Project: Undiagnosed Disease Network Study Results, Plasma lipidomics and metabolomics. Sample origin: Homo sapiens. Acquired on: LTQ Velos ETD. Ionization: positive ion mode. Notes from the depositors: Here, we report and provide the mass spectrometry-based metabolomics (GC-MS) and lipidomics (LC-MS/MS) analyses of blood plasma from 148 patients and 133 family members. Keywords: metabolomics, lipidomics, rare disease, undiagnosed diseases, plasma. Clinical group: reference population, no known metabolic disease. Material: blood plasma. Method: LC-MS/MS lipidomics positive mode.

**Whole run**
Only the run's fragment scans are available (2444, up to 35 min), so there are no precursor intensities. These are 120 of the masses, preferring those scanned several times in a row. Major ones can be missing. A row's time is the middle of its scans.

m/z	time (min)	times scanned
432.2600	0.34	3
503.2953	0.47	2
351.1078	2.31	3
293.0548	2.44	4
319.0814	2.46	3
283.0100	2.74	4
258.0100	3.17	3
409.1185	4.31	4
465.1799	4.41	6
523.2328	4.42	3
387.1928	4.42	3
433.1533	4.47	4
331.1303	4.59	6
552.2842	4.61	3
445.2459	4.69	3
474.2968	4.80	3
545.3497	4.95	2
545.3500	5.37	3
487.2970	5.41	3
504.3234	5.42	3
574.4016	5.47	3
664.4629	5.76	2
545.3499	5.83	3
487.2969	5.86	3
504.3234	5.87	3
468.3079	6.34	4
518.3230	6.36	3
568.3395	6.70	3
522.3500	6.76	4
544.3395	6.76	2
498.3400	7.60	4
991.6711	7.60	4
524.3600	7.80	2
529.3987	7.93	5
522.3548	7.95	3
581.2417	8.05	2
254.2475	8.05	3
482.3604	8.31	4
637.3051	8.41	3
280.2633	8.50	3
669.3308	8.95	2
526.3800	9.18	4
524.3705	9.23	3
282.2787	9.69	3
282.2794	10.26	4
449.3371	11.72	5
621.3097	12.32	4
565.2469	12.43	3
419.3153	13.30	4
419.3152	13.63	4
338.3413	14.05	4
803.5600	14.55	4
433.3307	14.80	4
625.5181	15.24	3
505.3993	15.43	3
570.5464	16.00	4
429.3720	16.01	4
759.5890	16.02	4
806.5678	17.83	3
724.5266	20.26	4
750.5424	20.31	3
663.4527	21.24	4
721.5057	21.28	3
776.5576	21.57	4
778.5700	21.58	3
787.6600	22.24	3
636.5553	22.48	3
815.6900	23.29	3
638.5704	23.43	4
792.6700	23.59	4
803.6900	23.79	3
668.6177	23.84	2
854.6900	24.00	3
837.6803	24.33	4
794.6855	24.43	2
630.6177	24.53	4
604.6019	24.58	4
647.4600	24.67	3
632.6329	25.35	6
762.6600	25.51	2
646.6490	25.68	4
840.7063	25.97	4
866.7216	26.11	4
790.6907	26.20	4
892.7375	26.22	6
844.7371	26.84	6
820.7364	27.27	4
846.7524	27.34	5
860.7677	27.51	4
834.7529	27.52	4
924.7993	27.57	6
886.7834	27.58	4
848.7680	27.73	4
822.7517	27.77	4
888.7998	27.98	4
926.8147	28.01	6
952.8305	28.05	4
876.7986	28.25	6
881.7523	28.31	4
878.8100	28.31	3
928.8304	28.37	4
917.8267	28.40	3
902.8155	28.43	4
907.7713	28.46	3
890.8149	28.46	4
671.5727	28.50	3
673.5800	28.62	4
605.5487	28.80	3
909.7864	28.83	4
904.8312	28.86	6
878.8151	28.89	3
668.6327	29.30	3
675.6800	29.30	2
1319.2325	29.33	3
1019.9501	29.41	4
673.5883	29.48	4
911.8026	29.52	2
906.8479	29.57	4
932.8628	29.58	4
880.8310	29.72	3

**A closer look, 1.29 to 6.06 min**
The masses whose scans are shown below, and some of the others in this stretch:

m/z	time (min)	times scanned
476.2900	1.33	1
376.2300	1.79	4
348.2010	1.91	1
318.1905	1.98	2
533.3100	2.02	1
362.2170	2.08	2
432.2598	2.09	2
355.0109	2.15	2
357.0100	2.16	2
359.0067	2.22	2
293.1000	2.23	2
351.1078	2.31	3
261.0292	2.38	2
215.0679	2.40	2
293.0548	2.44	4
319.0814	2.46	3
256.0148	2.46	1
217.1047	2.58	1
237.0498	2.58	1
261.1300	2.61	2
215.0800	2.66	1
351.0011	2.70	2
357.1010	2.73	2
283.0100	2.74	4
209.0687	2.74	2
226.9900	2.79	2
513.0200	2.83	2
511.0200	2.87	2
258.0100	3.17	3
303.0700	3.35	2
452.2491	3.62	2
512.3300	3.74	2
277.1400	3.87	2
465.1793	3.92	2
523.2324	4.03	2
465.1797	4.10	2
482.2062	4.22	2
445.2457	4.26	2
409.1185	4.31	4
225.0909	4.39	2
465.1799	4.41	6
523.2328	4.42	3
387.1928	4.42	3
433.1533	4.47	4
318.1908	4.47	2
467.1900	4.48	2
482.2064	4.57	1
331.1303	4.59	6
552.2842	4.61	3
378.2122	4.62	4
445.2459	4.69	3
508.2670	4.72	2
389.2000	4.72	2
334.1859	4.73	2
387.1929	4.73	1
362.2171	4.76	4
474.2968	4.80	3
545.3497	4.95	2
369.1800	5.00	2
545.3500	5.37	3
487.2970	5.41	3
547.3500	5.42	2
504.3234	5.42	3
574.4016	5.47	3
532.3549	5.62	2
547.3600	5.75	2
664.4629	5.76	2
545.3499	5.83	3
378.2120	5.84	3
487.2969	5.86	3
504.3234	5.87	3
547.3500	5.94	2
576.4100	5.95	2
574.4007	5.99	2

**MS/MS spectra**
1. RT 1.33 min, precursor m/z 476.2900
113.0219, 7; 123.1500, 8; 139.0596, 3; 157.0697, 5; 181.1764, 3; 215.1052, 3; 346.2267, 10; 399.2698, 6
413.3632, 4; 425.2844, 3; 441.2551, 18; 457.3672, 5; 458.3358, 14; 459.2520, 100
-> Ion formula probably C29H38N3O3+.

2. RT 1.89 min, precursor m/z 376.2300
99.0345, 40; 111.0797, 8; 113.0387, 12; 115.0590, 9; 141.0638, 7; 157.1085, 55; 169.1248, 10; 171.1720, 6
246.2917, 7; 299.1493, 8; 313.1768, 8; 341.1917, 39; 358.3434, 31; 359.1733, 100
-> By mass alone: 113.0387 C9H5+. No formula scored well. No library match.

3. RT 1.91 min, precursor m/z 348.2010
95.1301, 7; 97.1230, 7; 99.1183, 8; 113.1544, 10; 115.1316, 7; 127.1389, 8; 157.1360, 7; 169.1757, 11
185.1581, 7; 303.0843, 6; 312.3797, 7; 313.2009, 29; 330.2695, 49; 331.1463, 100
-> Ion formula probably C16H30NO7+. This scan alone may not settle the call. Some main peaks are unassigned, so the spectrum may be mixed.

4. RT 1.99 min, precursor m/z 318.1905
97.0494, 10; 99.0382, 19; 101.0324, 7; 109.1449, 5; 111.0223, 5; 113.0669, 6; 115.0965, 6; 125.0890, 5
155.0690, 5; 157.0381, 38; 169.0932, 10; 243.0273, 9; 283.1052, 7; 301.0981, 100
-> Composition C15H28NO6+; not identified further. This scan alone may not settle the call. Some main peaks are unassigned, so the spectrum may be mixed.

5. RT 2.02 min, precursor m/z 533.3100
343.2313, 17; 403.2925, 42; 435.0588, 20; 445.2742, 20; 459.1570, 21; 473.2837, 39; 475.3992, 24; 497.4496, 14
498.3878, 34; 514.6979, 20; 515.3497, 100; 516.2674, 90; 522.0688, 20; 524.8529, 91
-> Ion formula probably C30H45O8+. Some main peaks are unassigned, so the spectrum may be mixed.

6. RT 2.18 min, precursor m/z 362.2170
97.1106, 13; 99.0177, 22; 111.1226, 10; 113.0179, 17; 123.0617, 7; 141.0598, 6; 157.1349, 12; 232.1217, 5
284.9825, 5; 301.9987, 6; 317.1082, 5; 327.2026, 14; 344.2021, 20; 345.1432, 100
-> Composition C17H32NO7+; not identified further. This scan alone may not settle the call. Some main peaks are unassigned, so the spectrum may be mixed.

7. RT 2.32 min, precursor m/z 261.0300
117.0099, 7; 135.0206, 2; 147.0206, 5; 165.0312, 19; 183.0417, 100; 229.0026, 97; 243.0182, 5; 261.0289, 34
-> Reads as metal adduct ion.

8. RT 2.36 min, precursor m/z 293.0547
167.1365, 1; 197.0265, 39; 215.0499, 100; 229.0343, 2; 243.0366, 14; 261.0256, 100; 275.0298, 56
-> Reads as inorganic or metal-containing ion. This scan alone may not settle the call.

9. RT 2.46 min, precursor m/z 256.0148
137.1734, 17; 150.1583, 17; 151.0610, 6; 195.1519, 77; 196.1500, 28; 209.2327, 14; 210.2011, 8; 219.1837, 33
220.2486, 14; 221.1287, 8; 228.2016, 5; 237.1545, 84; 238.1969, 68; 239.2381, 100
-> Ion formula probably C9H8Cl2N5+.

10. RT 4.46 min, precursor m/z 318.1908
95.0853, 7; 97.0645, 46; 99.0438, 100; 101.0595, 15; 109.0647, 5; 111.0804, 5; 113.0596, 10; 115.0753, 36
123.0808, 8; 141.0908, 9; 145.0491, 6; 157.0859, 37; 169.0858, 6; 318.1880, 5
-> Likely formula C15H24O6 ([M+NH4]+, ion C15H28NO6+).
Peaks:
95.0853 C7H11+
97.0645 C6H9O+
99.0438 C5H7O2+
101.0595 C5H9O2+
109.0647 C7H9O+
111.0804 C7H11O+
113.0596 C6H9O2+
115.0753 C6H11O2+
123.0808 C8H11O+
141.0908 C8H13O2+
145.0491 C6H9O4+
157.0859 C8H13O3+
169.0858 C9H13O3+
318.1880 C15H28NO6+ (precursor)
Possible structures for C15H24O6 [M+NH4]+ (probability):
CC=COC1C(C2COC(C)(C)O2)OC2OC(C)(C)OC21 (0.11)
not listed (0.89)

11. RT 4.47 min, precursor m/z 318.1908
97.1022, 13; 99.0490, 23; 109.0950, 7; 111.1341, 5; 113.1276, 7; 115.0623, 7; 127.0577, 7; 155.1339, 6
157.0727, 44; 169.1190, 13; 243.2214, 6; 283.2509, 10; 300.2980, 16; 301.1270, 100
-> Composition C15H28NO6+; not identified further. This scan alone may not settle the call. Some main peaks are unassigned, so the spectrum may be mixed.

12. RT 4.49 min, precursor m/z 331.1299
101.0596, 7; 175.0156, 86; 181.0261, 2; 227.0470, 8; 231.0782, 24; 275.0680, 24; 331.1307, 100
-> Ion formula probably C15H24O6P+.
Peaks:
101.0596 C5H9O2+
175.0156 C6H8O4P+
227.0470 C10H12O4P+
231.0782 C10H16O4P+
275.0680 C11H16O6P+ (C4H8 lost)
331.1307 C15H24O6P+ (precursor)
Possible structures for C15H23O6P [M+H]+ (probability):
CCCCOP(=O)(OCC1(CO)COC1)Oc1ccccc1 (in silico) (0.15)
not listed (0.85)

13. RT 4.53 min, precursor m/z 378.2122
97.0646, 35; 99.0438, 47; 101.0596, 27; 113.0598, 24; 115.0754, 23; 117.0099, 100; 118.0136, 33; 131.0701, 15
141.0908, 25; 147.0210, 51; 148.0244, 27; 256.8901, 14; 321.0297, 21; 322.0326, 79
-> Ion formula probably C17H32NO8+. This scan alone may not settle the call.

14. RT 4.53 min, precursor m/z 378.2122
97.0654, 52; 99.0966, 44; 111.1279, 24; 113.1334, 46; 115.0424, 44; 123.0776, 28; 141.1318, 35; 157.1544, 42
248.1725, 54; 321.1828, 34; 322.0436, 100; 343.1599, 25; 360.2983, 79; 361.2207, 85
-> Ion formula probably C17H32NO8+. This scan alone may not settle the call.

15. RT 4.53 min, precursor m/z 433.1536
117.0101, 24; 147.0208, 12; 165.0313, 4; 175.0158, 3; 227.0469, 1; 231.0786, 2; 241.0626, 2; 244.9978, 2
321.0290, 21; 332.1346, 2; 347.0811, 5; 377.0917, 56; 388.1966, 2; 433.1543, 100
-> Ion formula probably C19H31O7P2+.
Peaks:
147.0208 C5H8O3P+
165.0313 C5H10O4P+
175.0158 C6H8O4P+
321.0290 C11H15O7P2+
347.0811 C14H21O6P2+ (C5H10O lost)
377.0917 C15H23O7P2+ (C4H8 lost)
433.1543 C19H31O7P2+ (precursor)
Possible structures for C19H30O7P2 [M+H]+ (probability):
CC(C)(C)c1ccc(OP2(=O)OCC3(COP(=O)(O)C3)CO2)c(C(C)(C)C)c1 (in silico) (0.16)
not listed (0.84)

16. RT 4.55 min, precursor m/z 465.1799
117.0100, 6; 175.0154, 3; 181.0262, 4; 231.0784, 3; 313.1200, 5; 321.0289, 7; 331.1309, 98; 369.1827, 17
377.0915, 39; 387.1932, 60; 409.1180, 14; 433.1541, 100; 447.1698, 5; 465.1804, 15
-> Losses from the precursor: CH4O to 433.1541, C4H8 to 409.1180. Candidate ion formulas, none certain: C20H35O8P2+, score 0.57. Top candidate: [M+H]+ of C20H34O8P2. Assuming C20H35O8P2+: peaks explained: 447.1698 C20H33O7P2+, 433.1541 C19H31O7P2+, 409.1180 C16H27O8P2+, 377.0915 C15H23O7P2+, 369.1827 C19H30O5P+, 321.0289 C11H15O7P2+, 313.1200 C15H22O5P+, 181.0262 C5H10O5P+. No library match.

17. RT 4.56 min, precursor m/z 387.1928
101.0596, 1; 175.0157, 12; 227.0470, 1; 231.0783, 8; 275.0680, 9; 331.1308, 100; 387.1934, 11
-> Ion formula probably C22H23N6O+. Possibly formed in the source.
Peaks:
331.1308 C18H15N6O+ (C4H8 lost)
387.1934 C22H23N6O+ (precursor)

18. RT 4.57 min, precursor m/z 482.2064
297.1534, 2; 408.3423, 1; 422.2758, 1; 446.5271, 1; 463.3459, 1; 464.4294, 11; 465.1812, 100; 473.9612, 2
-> Losses from the precursor: NH3 to 465.1812. Candidate ion formulas, none certain: C29H28N3O4+, score 0.86. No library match.

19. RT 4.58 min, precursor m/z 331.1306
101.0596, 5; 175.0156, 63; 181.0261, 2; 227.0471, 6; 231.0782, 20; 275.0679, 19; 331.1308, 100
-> Ion formula probably C15H24O6P+.
Peaks:
101.0596 C5H9O2+
175.0156 C6H8O4P+
227.0471 C10H12O4P+
231.0782 C10H16O4P+
275.0679 C11H16O6P+ (C4H8 lost)
331.1308 C15H24O6P+ (precursor)
Possible structures for C15H23O6P [M+H]+ (probability):
CCCCOP(=O)(OCC1(CO)COC1)Oc1ccccc1 (in silico) (0.15)
not listed (0.85)

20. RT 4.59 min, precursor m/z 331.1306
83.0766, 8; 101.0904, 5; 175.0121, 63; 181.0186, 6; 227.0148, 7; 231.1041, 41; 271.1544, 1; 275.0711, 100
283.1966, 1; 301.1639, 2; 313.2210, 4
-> Ion formula probably C18H15N6O+. Possibly formed in the source. Some main peaks are unassigned, so the spectrum may be mixed.

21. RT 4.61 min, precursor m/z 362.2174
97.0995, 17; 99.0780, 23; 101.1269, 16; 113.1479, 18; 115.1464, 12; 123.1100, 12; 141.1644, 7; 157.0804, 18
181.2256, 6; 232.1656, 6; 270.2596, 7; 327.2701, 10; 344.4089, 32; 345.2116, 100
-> Composition C17H32NO7+; not identified further. This scan alone may not settle the call.

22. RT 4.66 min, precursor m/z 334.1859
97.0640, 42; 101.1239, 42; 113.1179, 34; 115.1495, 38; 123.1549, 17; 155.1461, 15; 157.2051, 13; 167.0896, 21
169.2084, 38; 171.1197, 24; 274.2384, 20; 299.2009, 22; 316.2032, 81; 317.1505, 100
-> Composition C15H28NO7+; not identified further. This scan alone may not settle the call. Some main peaks are unassigned, so the spectrum may be mixed.

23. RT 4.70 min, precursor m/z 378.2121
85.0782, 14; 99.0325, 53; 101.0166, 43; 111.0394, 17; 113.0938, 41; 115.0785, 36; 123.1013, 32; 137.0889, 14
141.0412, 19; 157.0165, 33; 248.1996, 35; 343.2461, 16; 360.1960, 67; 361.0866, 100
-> Ion formula probably C17H32NO8+. This scan alone may not settle the call.

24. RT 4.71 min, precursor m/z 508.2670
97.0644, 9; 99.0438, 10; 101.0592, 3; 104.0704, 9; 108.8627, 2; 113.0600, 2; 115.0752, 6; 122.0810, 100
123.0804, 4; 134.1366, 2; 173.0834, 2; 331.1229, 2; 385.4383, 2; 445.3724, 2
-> By mass alone: 122.0810 C4H12NO3+, 115.0752 C6H11O2+, 104.0704 C4H10NO2+, 99.0438 C5H7O2+. Candidate ion formulas, none certain: C30H38NO6+, score 0.09. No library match.

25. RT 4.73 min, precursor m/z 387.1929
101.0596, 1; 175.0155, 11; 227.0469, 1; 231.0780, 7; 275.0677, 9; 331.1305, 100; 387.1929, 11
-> Losses from the precursor: C4H8 to 331.1305. Candidate ion formulas, none certain: C19H32O6P+, score 0.48. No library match.

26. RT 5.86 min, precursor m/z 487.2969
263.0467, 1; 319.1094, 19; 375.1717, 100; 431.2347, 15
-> [M+H]+ of C29H43O4P; best candidate, uncertain: CC(C)(C)c1cc2c(c(C(C)(C)C)c1)OP(=O)(O)Oc1c(cc(C(C)(C)C)cc1C(C)(C)C)C2. Class: Organic phosphoric acids and derivatives.
Peaks:
319.1094 C17H20O4P+
375.1717 C21H28O4P+
431.2347 C25H36O4P+ (C4H8 lost)
Possible structures for C29H43O4P [M+H]+ (probability):
CC(C)(C)c1cc2c(c(C(C)(C)C)c1)OP(=O)(O)Oc1c(cc(C(C)(C)C)cc1C(C)(C)C)C2 (0.54)
CC(C)(C)c1ccc2c(C(C)(C)C)c1Cc1c(C(C)(C)C)ccc(c1C(C)(C)C)OP(=O)(O)O2 (0.04)
COP1(=O)Oc2c(cc(C(C)(C)C)cc2C(C)(C)C)-c2cc(C(C)(C)C)cc(C(C)(C)C)c2O1 (0.04)
CC(C)(C)c1cc2c(c(C(C)(C)C)c1)Cc1c(cc(C(C)(C)C)cc1C(C)(C)C)OP(=O)(O)O2 (0.04)
not listed (0.34)

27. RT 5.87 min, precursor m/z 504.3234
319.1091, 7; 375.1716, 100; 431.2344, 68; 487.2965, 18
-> Comes out with scan 26, and together they fit one molecule, C29H43O4P, as [M+H]+ there and [M+NH4]+ here. So this ion is probably C29H47NO4P+.
Peaks:
319.1091 C17H20O4P+
375.1716 C21H28O4P+
431.2344 C25H36O4P+ (C4H11N lost)
487.2965 C29H44O4P+ (NH3 lost)
Possible structures for C29H43O4P [M+NH4]+ (probability):
CC(C)(C)c1cc2c(c(C(C)(C)C)c1)OP(=O)(O)Oc1c(cc(C(C)(C)C)cc1C(C)(C)C)C2 (0.47)
not listed (0.53)

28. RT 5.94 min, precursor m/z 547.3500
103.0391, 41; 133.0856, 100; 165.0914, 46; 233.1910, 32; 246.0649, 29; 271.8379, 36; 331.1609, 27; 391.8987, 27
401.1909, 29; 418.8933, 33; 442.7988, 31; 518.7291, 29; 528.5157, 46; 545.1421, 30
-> By mass alone: 165.0914 C10H13O2+, 133.0856 C6H13O3+, 103.0391 C4H7O3+. No formula scored well. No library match.

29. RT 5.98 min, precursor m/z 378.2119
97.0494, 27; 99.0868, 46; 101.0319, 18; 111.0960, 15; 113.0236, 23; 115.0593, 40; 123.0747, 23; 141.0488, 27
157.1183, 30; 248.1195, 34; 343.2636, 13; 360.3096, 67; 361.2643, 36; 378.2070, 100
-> By mass alone: 113.0236 C5H5O3+. No formula scored well. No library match.

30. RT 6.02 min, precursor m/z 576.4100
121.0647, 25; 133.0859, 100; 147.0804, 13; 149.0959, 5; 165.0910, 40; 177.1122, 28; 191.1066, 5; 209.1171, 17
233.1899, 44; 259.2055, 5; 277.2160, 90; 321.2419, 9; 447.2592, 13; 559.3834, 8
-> [M+NH4]+ of C30H54O9; best candidate, uncertain: Anapoe-X-114, CC(C)(C)CC(C)(C)c1ccc(OCCOCCOCCOCCOCCOCCOCCOCCO)cc1. Class: Benzene and substituted derivatives.
Peaks:
121.0647 C8H9O+
133.0859 C6H13O3+
147.0804 C10H11O+
149.0959 C10H13O+
165.0910 C10H13O2+
177.1122 C8H17O4+
191.1066 C12H15O2+
209.1171 C12H17O3+
233.1899 C16H25O+
259.2055 C18H27O+
277.2160 C18H29O2+
447.2592 C22H39O9+
559.3834 C30H55O9+ (NH3 lost)
Possible structures for C30H54O9 [M+NH4]+ (probability):
Anapoe-X-114, CC(C)(C)CC(C)(C)c1ccc(OCCOCCOCCOCCOCCOCCOCCOCCO)cc1 (0.61)
not listed (0.39)

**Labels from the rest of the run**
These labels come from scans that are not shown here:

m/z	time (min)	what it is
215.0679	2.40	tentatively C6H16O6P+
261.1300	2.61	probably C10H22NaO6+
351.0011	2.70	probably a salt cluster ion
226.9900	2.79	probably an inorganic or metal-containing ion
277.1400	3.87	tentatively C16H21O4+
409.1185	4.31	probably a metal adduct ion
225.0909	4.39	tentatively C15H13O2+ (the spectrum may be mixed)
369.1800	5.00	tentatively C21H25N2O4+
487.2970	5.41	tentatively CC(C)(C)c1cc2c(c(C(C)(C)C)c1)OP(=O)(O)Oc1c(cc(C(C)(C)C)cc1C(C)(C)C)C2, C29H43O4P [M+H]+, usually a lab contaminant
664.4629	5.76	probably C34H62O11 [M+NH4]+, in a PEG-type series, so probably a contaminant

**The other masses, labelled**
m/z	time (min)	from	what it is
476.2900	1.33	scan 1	tentatively C29H38N3O3+
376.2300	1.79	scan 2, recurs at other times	unassigned (perhaps background, or a peak's tail)
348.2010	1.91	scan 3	tentatively C16H30NO7+ (the spectrum may be mixed)
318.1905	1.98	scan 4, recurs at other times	probably C15H28NO6+ (the spectrum may be mixed) (perhaps background, or a peak's tail)
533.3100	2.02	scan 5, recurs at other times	tentatively C30H45O8+ (the spectrum may be mixed) (perhaps background, or a peak's tail)
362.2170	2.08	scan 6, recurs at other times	probably C17H32NO7+ (the spectrum may be mixed) (perhaps background, or a peak's tail)
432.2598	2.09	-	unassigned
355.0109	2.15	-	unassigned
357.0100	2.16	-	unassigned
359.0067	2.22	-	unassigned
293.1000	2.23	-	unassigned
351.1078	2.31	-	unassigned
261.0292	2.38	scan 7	probably a metal adduct ion
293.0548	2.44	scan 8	probably an inorganic or metal-containing ion
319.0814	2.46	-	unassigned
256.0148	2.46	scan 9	tentatively C9H8Cl2N5+
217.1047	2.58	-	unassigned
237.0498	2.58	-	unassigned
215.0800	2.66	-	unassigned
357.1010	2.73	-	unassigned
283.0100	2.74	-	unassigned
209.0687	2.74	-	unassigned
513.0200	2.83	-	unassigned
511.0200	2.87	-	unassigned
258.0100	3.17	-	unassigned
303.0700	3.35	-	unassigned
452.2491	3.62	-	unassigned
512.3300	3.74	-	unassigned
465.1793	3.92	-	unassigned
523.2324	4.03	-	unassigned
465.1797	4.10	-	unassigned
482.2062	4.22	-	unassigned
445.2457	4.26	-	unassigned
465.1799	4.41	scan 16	unassigned
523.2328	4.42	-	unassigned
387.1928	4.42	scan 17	tentatively C22H23N6O+
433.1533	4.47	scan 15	tentatively C19H31O7P2+
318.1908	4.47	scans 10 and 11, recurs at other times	probably C15H24O6 [M+NH4]+ (perhaps background, or a peak's tail)
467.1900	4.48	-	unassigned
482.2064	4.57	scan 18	unassigned
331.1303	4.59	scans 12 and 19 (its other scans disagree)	tentatively C15H24O6P+
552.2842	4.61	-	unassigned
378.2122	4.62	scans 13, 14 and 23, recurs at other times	tentatively C17H32NO8+ (perhaps background, or a peak's tail)
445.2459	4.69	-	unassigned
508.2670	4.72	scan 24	unassigned
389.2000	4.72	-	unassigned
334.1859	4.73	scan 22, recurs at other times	probably C15H28NO7+ (the spectrum may be mixed) (perhaps background, or a peak's tail)
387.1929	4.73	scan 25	unassigned
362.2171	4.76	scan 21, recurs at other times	probably C17H32NO7+ (perhaps background, or a peak's tail)
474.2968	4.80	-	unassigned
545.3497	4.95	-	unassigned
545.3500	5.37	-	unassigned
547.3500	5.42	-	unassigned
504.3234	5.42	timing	probably [M+NH4]+ of the molecule that gives 487.2970 (C29H43O4P), usually a lab contaminant
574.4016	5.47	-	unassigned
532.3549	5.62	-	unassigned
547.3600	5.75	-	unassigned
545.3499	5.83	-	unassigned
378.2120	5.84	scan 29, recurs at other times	unassigned (perhaps background, or a peak's tail)
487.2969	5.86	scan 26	tentatively CC(C)(C)c1cc2c(c(C(C)(C)C)c1)OP(=O)(O)Oc1c(cc(C(C)(C)C)cc1C(C)(C)C)C2, C29H43O4P [M+H]+, usually a lab contaminant
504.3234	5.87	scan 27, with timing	probably [M+NH4]+ of the molecule that gives 487.2969 (C29H43O4P), usually a lab contaminant
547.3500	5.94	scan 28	unassigned
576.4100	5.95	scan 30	tentatively Anapoe-X-114, C30H54O9 [M+NH4]+, usually a lab contaminant
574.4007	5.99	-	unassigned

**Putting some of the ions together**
- At 5.41 min, 2 masses probably come from one molecule, tentatively CC(C)(C)c1cc2c(c(C(C)(C)C)c1)OP(=O)(O)Oc1c(cc(C(C)(C)C)cc1C(C)(C)C)C2 (C29H43O4P), usually a lab contaminant: 487.2970 [M+H]+ and 504.3234 [M+NH4]+.
- At 5.86 min, 2 masses probably come from one molecule, tentatively CC(C)(C)c1cc2c(c(C(C)(C)C)c1)OP(=O)(O)Oc1c(cc(C(C)(C)C)cc1C(C)(C)C)C2 (C29H43O4P), usually a lab contaminant: 487.2969 [M+H]+ and 504.3234 [M+NH4]+.